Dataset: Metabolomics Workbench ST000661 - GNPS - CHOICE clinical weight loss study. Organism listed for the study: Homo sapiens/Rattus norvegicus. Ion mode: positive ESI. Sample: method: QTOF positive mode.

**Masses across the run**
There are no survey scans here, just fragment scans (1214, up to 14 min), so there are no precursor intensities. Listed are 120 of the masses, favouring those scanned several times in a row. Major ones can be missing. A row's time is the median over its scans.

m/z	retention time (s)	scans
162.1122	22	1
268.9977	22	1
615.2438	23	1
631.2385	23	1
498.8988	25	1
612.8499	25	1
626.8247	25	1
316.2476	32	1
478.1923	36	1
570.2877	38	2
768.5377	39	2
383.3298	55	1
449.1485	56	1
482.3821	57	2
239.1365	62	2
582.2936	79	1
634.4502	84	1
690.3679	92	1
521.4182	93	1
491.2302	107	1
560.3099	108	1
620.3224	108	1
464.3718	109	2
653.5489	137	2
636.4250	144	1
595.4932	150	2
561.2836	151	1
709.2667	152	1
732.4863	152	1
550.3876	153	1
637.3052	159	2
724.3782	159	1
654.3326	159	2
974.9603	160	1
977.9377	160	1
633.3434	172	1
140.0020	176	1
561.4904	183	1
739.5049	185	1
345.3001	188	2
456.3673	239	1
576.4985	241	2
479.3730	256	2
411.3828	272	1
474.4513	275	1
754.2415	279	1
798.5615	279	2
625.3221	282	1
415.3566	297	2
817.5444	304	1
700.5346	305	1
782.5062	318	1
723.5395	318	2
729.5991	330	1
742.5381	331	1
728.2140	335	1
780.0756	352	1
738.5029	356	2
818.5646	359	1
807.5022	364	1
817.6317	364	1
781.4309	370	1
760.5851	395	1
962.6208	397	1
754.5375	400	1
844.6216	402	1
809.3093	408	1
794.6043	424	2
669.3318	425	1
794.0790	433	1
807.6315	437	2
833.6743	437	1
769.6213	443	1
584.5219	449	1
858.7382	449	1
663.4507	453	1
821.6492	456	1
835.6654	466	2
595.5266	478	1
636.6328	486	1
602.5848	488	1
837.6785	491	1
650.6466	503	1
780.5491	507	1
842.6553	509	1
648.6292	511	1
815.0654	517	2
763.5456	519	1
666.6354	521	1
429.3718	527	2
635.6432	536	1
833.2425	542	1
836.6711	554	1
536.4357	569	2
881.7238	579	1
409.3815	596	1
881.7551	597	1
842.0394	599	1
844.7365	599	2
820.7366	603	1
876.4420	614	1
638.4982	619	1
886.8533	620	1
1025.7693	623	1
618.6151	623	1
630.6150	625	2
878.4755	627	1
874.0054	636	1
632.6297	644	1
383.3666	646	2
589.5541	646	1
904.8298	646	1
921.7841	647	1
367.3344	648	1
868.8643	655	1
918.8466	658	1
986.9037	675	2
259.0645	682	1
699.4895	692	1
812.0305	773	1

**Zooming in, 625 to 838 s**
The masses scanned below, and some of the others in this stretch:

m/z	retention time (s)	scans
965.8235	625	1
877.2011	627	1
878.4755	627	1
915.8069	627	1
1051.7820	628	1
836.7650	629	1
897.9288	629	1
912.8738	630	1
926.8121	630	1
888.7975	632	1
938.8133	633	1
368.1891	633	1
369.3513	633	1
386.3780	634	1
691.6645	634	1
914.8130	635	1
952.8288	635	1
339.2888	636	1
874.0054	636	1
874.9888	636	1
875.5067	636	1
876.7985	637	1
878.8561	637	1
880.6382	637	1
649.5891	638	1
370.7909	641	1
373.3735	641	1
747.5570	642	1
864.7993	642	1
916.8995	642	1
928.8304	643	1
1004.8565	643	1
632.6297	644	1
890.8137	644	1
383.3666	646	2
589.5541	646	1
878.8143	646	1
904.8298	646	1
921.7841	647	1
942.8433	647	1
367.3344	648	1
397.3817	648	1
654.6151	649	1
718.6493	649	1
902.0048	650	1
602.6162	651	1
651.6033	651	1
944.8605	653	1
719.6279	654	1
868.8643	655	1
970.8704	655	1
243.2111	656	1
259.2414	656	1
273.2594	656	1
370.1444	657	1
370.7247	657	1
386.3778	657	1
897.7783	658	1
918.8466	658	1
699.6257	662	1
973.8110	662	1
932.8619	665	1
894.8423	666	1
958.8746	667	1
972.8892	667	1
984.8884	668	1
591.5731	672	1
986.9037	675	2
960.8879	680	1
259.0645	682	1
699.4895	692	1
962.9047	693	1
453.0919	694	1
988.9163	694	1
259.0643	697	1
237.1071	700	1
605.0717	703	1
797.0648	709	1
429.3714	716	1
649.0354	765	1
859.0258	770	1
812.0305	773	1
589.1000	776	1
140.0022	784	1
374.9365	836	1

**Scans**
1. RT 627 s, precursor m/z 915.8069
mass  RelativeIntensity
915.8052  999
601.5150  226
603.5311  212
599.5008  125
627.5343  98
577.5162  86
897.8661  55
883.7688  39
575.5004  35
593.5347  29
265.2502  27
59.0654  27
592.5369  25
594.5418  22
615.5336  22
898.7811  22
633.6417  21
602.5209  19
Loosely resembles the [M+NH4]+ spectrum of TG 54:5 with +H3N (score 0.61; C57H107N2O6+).

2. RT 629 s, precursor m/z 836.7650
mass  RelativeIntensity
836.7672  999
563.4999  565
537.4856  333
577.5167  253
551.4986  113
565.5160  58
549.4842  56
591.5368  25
[M+NH4]+ of TG 49:1, C52H98O6 (rule-based lipid annotation).
Annotated peaks:
537.4856 C34H65O4+
565.5160 C36H69O4+
577.5167 C37H69O4+
591.5368 C38H71O4+
836.7672 C52H102NO6+ (precursor)

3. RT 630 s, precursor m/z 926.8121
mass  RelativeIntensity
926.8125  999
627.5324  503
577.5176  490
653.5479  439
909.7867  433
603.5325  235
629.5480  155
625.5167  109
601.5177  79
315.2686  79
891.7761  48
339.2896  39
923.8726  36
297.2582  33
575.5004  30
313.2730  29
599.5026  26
[M+NH4]+ of TG 56:5, C59H104O6 (rule-based lipid annotation).
Annotated peaks:
297.2582 C22H33+
313.2730 C19H37O3+
315.2686 C22H35O+
339.2896 C21H39O3+
575.5004 C37H67O4+
577.5176 C37H69O4+
599.5026 C39H67O4+
601.5177 C39H69O4+
603.5325 C39H71O4+
625.5167 C41H69O4+
627.5324 C41H71O4+
629.5480 C41H73O4+
653.5479 C43H73O4+
891.7761 C59H103O5+ (loss of H2O + NH3)
909.7867 C59H105O6+ (loss of NH3)
926.8125 C59H108NO6+ (precursor)

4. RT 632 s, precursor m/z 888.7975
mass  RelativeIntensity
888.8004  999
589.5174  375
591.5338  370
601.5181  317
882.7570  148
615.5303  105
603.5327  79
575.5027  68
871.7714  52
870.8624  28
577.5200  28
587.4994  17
Level 3: TG 53:3 | C56H102O6 | [M+NH4]+.
Annotated peaks:
575.5027 C37H67O4+
577.5200 C37H69O4+
589.5174 C38H69O4+
591.5338 C38H71O4+
601.5181 C39H69O4+
603.5327 C39H71O4+
871.7714 C56H103O6+ (loss of NH3)
888.8004 C56H106NO6+ (precursor)

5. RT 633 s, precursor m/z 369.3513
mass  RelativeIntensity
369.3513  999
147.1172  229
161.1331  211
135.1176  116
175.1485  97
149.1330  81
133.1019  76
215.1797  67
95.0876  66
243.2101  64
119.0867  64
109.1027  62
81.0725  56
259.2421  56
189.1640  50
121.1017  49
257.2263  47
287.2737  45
The ion is C27H45+.
Annotated peaks:
109.1027 C8H13+
119.0867 C9H11+
121.1017 C9H13+
133.1019 C10H13+
135.1176 C10H15+
147.1172 C11H15+
149.1330 C11H17+
161.1331 C12H17+
175.1485 C13H19+
189.1640 C14H21+
215.1797 C16H23+
243.2101 C18H27+
257.2263 C19H29+
259.2421 C19H31+
287.2737 C21H35+ (loss of C6H10)
369.3513 C27H45+ (precursor)

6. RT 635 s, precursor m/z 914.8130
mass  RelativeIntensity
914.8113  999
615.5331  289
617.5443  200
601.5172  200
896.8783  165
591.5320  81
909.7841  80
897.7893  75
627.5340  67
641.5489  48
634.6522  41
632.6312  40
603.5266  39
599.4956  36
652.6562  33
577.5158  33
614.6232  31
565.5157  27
Level 3: TG 55:4 | C58H104O6 | [M+NH4]+.
Annotated peaks:
577.5158 C37H69O4+
591.5320 C38H71O4+
599.4956 C38H65NO4+•
601.5172 C39H69O4+
603.5266 C38H69NO4+•
614.6232 C42H80NO+
615.5331 C40H71O4+
627.5340 C41H71O4+
632.6312 C42H82NO2+
634.6522 C42H84NO2+
641.5489 C42H73O4+
652.6562 C46H84O+•
897.7893 C58H105O6+ (loss of NH3)
914.8113 C58H108NO6+ (precursor)

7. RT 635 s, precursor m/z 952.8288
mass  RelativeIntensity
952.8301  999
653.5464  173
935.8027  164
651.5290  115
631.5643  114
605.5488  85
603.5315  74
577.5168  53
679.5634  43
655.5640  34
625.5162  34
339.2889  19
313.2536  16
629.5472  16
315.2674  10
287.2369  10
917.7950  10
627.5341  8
Lipid: TG 58:6 (C61H106O6, [M+NH4]+).
Annotated peaks:
287.2369 C20H31O+
313.2536 C22H33O+
315.2674 C22H35O+
339.2889 C21H39O3+
577.5168 C37H69O4+
603.5315 C39H71O4+
605.5488 C39H73O4+
625.5162 C41H69O4+
627.5341 C41H71O4+
629.5472 C41H73O4+
631.5643 C41H75O4+
655.5640 C43H75O4+
679.5634 C45H75O4+
917.7950 C61H105O5+ (loss of H2O + NH3)
935.8027 C61H107O6+ (loss of NH3)
952.8301 C61H110NO6+ (precursor)

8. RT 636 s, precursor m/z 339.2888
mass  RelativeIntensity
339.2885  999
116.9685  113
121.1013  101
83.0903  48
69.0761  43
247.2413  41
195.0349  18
Likely formula C21H38O3 ([M+H]+, ion C21H39O3+).

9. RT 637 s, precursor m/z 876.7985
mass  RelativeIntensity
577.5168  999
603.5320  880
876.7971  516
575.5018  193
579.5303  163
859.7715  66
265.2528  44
[M+NH4]+ of TG 52:2, C55H102O6 (rule-based lipid annotation).
Annotated peaks:
265.2528 C18H33O+
575.5018 C37H67O4+
577.5168 C37H69O4+
603.5320 C39H71O4+
859.7715 C55H103O6+ (loss of NH3)
876.7971 C55H106NO6+ (precursor)

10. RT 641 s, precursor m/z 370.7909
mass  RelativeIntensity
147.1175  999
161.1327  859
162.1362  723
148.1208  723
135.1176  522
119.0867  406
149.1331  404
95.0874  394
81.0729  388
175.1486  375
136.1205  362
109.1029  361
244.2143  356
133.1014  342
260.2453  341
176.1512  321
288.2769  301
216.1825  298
By mass alone: 161.1327 C12H17+, 149.1331 C11H17+, 147.1175 C11H15+, 135.1176 C10H15+, 133.1014 C10H13+, 119.0867 C9H11+.

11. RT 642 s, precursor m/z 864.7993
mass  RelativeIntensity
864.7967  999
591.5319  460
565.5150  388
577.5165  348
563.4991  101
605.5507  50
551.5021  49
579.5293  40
Lipid: TG 51:1 (C54H102O6, [M+NH4]+).
Annotated peaks:
551.5021 C35H67O4+
577.5165 C37H69O4+
591.5319 C38H71O4+
605.5507 C39H73O4+
864.7967 C54H106NO6+ (precursor)

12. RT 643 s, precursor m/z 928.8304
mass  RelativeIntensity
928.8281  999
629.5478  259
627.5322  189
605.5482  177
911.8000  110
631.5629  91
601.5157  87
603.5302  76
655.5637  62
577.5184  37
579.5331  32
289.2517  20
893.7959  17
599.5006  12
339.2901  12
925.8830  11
The ion is C59H110NO6+.
Annotated peaks:
289.2517 C20H33O+
339.2901 C21H39O3+
577.5184 C37H69O4+
579.5331 C37H71O4+
599.5006 C39H67O4+
601.5157 C39H69O4+
605.5482 C39H73O4+
627.5322 C41H71O4+
629.5478 C41H73O4+
631.5629 C41H75O4+
655.5637 C43H75O4+
893.7959 C59H105O5+ (loss of H2O + NH3)
928.8281 C59H110NO6+ (precursor)

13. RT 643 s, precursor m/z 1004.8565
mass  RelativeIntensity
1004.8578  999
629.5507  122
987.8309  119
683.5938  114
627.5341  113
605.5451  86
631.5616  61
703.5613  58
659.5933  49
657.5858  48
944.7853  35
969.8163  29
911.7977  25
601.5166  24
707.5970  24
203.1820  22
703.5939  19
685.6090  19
Tentative composition C65H114NO6+. Likely class: Glycerolipids.
Annotated peaks:
601.5166 C39H69O4+
627.5341 C41H71O4+
629.5507 C41H73O4+
657.5858 C43H77O4+
683.5938 C45H79O4+
703.5939 C44H79O6+
707.5970 C47H79O4+
911.7977 C58H105NO6+•
944.7853 C62H104O6+•
1004.8578 C65H114NO6+ (precursor)

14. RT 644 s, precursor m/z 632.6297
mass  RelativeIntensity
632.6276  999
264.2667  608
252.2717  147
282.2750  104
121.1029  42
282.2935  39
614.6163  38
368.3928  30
ceramide; Cer 18:1;O2/24:0; C42H83NO3; [M+H-H2O]+.

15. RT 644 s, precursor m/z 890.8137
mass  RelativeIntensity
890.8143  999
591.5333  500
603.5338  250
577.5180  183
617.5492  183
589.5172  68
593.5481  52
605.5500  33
Level 3: TG 53:2 | C56H104O6 | [M+NH4]+.
Annotated peaks:
577.5180 C37H69O4+
589.5172 C38H69O4+
591.5333 C38H71O4+
593.5481 C38H73O4+
603.5338 C39H71O4+
605.5500 C39H73O4+
617.5492 C40H73O4+
890.8143 C56H108NO6+ (precursor)

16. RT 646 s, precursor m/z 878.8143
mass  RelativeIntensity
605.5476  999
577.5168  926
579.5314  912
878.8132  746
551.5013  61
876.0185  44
Level 3: TG 52:1 | C55H104O6 | [M+NH4]+.
Annotated peaks:
551.5013 C35H67O4+
577.5168 C37H69O4+
579.5314 C37H71O4+
605.5476 C39H73O4+
878.8132 C55H108NO6+ (precursor)

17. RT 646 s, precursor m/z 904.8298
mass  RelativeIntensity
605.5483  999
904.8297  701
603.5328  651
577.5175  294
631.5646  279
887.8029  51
[M+NH4]+ of TG 54:2, C57H106O6 (rule-based lipid annotation).
Annotated peaks:
577.5175 C37H69O4+
603.5328 C39H71O4+
605.5483 C39H73O4+
631.5646 C41H75O4+
887.8029 C57H107O6+ (loss of NH3)
904.8297 C57H110NO6+ (precursor)

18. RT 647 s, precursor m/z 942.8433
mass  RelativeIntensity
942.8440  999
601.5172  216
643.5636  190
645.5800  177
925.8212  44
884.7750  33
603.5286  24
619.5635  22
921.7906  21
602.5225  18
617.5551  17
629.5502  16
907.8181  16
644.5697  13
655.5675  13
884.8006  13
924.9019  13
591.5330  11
Lipid: TG 57:4 (C60H108O6, [M+NH4]+).
Annotated peaks:
591.5330 C38H71O4+
601.5172 C39H69O4+
617.5551 C40H73O4+
619.5635 C40H75O4+
629.5502 C41H73O4+
643.5636 C42H75O4+
645.5800 C42H77O4+
655.5675 C43H75O4+
884.7750 C56H102NO6+ (loss of C4H10)
907.8181 C60H107O5+ (loss of H2O + NH3)
925.8212 C60H109O6+ (loss of NH3)
942.8440 C60H112NO6+ (precursor)

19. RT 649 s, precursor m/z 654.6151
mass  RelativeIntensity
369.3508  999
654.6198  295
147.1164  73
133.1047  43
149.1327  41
cholesteryl ester; CE 17:1; C44H76O2; [M+NH4]+.
Annotated peaks:
147.1164 C11H15+
149.1327 C11H17+
369.3508 C27H45+
654.6198 C44H80NO2+ (precursor)

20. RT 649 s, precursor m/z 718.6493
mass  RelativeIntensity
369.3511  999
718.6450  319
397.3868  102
[M+NH4]+ of CE 22:4, C49H80O2 (rule-based lipid annotation). The chain is known only by its carbons and double bonds.
Annotated peaks:
369.3511 C27H45+
397.3868 C29H49+
718.6450 C49H84NO2+ (precursor)

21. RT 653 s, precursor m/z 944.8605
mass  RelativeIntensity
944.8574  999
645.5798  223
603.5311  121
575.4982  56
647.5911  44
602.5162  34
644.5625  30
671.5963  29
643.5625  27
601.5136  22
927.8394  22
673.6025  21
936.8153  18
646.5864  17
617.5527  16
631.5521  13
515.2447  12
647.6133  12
Lipid: TG 57:3 (C60H110O6, [M+NH4]+).
Annotated peaks:
602.5162 C38H68NO4+
617.5527 C40H73O4+
643.5625 C42H75O4+
644.5625 C41H74NO4+
645.5798 C42H77O4+
647.5911 C41H77NO4+•
671.5963 C44H79O4+
927.8394 C60H111O6+ (loss of NH3)
944.8574 C60H114NO6+ (precursor)

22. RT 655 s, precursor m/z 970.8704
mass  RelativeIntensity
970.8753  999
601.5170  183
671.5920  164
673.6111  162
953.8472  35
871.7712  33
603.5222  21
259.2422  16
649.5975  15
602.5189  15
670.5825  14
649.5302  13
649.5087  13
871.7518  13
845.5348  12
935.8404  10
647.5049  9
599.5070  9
Likely formula C62H112O6 ([M+NH4]+, ion C62H116NO6+). Likely class: Glycerolipids.
Annotated peaks:
259.2422 C19H31+
599.5070 C39H67O4+
601.5170 C39H69O4+
670.5825 C43H76NO4+
673.6111 C44H81O4+
871.7712 C56H103O6+ (loss of C6H13N)
935.8404 C62H111O5+ (loss of H2O + NH3)
970.8753 C62H116NO6+ (precursor)

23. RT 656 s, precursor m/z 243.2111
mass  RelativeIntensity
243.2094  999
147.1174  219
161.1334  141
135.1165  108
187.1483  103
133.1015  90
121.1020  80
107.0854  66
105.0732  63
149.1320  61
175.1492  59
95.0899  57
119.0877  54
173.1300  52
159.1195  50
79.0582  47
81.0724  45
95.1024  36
The ion is C18H27+.
Annotated peaks:
107.0854 C8H11+
121.1020 C9H13+
133.1015 C10H13+
135.1165 C10H15+
147.1174 C11H15+ (loss of C7H12)
149.1320 C11H17+ (loss of C7H10)
161.1334 C12H17+ (loss of C6H10)
175.1492 C13H19+ (loss of C5H8)
187.1483 C14H19+ (loss of C4H8)
243.2094 C18H27+ (precursor)

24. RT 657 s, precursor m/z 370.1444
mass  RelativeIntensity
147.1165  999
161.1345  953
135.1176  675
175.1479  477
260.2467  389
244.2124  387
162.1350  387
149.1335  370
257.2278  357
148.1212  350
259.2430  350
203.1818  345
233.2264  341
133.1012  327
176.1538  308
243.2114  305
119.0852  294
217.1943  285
By mass alone: 149.1335 C11H17+, 135.1176 C10H15+, 133.1012 C10H13+.

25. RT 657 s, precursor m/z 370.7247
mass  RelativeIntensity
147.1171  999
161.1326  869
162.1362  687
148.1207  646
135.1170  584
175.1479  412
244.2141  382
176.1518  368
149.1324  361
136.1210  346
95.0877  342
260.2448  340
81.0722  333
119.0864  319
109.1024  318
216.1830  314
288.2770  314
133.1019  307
By mass alone: 161.1326 C12H17+, 149.1324 C11H17+, 147.1171 C11H15+, 135.1170 C10H15+, 133.1019 C10H13+, 119.0864 C9H11+, 109.1024 C8H13+.

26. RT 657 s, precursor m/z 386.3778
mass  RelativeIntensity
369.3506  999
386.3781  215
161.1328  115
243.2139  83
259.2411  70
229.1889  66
The ion is C27H48N+.
Annotated peaks:
161.1328 C12H17+
259.2411 C19H31+
369.3506 C27H45+ (loss of NH3)
386.3781 C27H48N+ (precursor)

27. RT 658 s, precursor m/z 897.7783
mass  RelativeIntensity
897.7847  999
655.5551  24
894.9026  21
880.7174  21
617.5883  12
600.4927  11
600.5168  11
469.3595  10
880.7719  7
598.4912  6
Tentative composition C56H106NaO6+. Another ion of the same compound would help confirm this.

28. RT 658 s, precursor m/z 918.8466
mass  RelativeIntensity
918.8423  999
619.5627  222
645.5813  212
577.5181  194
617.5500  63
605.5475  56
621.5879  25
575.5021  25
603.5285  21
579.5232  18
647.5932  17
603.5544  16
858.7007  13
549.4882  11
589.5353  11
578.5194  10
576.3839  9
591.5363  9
triacylglycerol; TG 55:2; C58H108O6; [M+NH4]+. Only the total of carbons and double bonds is known.
Annotated peaks:
549.4882 C35H65O4+
575.5021 C37H67O4+
577.5181 C37H69O4+
591.5363 C38H71O4+
603.5544 C36H75O6+
605.5475 C39H73O4+
617.5500 C40H73O4+
619.5627 C40H75O4+
621.5879 C40H77O4+
645.5813 C42H77O4+
918.8423 C58H112NO6+ (precursor)

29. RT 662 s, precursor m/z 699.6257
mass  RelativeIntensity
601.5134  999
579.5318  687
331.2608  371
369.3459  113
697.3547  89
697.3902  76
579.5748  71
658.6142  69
Tentative formulas, best first: C41H83N2O6+ 0.20.

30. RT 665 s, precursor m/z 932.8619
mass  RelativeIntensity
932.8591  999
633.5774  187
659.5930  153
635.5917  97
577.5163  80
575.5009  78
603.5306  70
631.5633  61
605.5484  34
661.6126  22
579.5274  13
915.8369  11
Lipid: TG 56:2 (C59H110O6, [M+NH4]+).
Annotated peaks:
575.5009 C37H67O4+
577.5163 C37H69O4+
605.5484 C39H73O4+
631.5633 C41H75O4+
661.6126 C43H81O4+
915.8369 C59H111O6+ (loss of NH3)
932.8591 C59H114NO6+ (precursor)

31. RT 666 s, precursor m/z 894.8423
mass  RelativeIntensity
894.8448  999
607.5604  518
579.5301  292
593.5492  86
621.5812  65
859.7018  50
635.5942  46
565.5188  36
Lipid: TG 53:0 (C56H108O6, [M+NH4]+).
Annotated peaks:
565.5188 C36H69O4+
593.5492 C38H73O4+
621.5812 C40H77O4+
635.5942 C41H79O4+
894.8448 C56H112NO6+ (precursor)

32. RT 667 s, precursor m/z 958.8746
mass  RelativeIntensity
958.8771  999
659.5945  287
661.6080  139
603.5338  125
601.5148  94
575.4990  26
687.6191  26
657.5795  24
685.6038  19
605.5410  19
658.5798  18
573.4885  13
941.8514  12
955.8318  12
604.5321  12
triacylglycerol; TG 58:3; C61H112O6; [M+NH4]+.
Annotated peaks:
573.4885 C37H65O4+
603.5338 C39H71O4+
604.5321 C38H70NO4+
657.5795 C43H77O4+
658.5798 C42H76NO4+
659.5945 C43H79O4+
941.8514 C61H113O6+ (loss of NH3)
958.8771 C61H116NO6+ (precursor)

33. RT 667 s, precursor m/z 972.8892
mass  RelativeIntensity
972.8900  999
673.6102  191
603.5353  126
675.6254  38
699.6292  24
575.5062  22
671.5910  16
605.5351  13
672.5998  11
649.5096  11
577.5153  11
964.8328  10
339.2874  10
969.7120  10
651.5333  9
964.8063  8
[M+NH4]+ of TG 59:3, C62H114O6 (rule-based lipid annotation).
Annotated peaks:
575.5062 C37H67O4+
603.5353 C39H71O4+
673.6102 C44H81O4+
675.6254 C44H83O4+
699.6292 C46H83O4+
972.8900 C62H118NO6+ (precursor)

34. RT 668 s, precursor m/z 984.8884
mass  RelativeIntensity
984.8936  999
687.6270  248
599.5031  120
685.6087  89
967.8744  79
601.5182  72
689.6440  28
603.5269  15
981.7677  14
Lipid: TG 60:4 (C63H114O6, [M+NH4]+). Only the total of carbons and double bonds is known.
Annotated peaks:
599.5031 C39H67O4+
601.5182 C39H69O4+
687.6270 C45H83O4+
689.6440 C45H85O4+
967.8744 C63H115O6+ (loss of NH3)
984.8936 C63H118NO6+ (precursor)

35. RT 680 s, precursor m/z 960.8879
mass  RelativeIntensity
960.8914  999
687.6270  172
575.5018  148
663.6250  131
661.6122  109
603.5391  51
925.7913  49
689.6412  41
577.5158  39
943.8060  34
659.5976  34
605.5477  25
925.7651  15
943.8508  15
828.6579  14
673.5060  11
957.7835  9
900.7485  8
Lipid: TG 58:2 (C61H114O6, [M+NH4]+).
Annotated peaks:
575.5018 C37H67O4+
577.5158 C37H69O4+
603.5391 C39H71O4+
605.5477 C39H73O4+
659.5976 C43H79O4+
661.6122 C43H81O4+
663.6250 C43H83O4+
687.6270 C45H83O4+
689.6412 C45H85O4+
960.8914 C61H118NO6+ (precursor)

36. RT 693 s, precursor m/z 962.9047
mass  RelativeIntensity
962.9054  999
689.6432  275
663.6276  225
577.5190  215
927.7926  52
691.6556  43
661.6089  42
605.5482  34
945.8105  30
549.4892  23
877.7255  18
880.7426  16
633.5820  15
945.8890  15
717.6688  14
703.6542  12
Lipid: TG 58:1 (C61H116O6, [M+NH4]+).
Annotated peaks:
549.4892 C35H65O4+
577.5190 C37H69O4+
605.5482 C39H73O4+
633.5820 C41H77O4+
663.6276 C43H83O4+
689.6432 C45H85O4+
945.8890 C61H117O6+ (loss of NH3)
962.9054 C61H120NO6+ (precursor)

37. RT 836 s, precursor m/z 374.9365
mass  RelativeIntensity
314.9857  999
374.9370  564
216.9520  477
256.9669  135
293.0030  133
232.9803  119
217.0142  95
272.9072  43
Likely inorganic or metal-containing ion.

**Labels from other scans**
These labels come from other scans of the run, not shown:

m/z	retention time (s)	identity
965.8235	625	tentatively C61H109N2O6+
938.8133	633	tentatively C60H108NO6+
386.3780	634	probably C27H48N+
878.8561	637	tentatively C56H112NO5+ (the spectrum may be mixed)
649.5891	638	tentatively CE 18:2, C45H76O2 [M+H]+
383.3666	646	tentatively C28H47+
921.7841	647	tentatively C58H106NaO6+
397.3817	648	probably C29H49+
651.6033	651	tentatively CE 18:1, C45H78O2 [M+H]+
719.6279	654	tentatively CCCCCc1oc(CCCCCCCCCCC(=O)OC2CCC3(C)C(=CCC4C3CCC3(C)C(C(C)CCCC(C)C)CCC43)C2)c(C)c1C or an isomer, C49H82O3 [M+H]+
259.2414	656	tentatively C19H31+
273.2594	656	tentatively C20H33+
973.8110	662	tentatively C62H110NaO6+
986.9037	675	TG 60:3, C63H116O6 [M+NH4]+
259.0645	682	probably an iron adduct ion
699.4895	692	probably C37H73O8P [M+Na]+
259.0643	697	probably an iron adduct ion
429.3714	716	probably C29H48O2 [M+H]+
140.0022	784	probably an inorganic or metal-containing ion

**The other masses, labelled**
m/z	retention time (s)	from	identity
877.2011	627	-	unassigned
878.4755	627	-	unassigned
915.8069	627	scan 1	unassigned
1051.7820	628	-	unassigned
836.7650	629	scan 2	TG 49:1, C52H98O6 [M+NH4]+
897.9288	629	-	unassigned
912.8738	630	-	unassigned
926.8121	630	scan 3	TG 56:5, C59H104O6 [M+NH4]+
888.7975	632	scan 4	TG 53:3, C56H102O6 [M+NH4]+
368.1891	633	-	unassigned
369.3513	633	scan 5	C27H45+
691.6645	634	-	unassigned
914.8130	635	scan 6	TG 55:4, C58H104O6 [M+NH4]+
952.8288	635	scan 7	TG 58:6, C61H106O6 [M+NH4]+
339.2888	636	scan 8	probably C21H38O3 [M+H]+
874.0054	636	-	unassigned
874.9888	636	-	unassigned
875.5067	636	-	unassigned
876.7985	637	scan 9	TG 52:2, C55H102O6 [M+NH4]+
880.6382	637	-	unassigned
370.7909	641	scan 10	unassigned
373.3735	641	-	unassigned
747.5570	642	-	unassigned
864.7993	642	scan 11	TG 51:1, C54H102O6 [M+NH4]+
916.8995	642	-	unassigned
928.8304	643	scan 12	C59H110NO6+
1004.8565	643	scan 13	tentatively C65H114NO6+
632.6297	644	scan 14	Cer 18:1;O2/24:0, C42H83NO3 [M+H-H2O]+
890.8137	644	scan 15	TG 53:2, C56H104O6 [M+NH4]+
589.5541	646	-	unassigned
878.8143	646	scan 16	TG 52:1, C55H104O6 [M+NH4]+
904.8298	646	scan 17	TG 54:2, C57H106O6 [M+NH4]+
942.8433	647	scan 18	TG 57:4, C60H108O6 [M+NH4]+
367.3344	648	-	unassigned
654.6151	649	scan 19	CE 17:1, C44H76O2 [M+NH4]+
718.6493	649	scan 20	CE 22:4, C49H80O2 [M+NH4]+
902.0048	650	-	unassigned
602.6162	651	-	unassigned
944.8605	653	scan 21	TG 57:3, C60H110O6 [M+NH4]+
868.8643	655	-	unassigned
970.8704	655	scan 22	probably C62H112O6 [M+NH4]+
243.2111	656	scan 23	C18H27+
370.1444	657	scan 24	unassigned
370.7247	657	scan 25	unassigned
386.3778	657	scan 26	C27H48N+
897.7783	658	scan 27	tentatively C56H106NaO6+
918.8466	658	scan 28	TG 55:2, C58H108O6 [M+NH4]+
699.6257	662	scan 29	unassigned
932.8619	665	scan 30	TG 56:2, C59H110O6 [M+NH4]+
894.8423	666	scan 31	TG 53:0, C56H108O6 [M+NH4]+
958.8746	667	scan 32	TG 58:3, C61H112O6 [M+NH4]+
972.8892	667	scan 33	TG 59:3, C62H114O6 [M+NH4]+
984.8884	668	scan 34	TG 60:4, C63H114O6 [M+NH4]+
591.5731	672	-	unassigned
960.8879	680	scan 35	TG 58:2, C61H114O6 [M+NH4]+
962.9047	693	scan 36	TG 58:1, C61H116O6 [M+NH4]+
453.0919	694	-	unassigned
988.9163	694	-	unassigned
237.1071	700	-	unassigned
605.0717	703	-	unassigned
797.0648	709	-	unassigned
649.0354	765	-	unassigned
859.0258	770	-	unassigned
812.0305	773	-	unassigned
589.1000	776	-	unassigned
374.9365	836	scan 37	probably an inorganic or metal-containing ion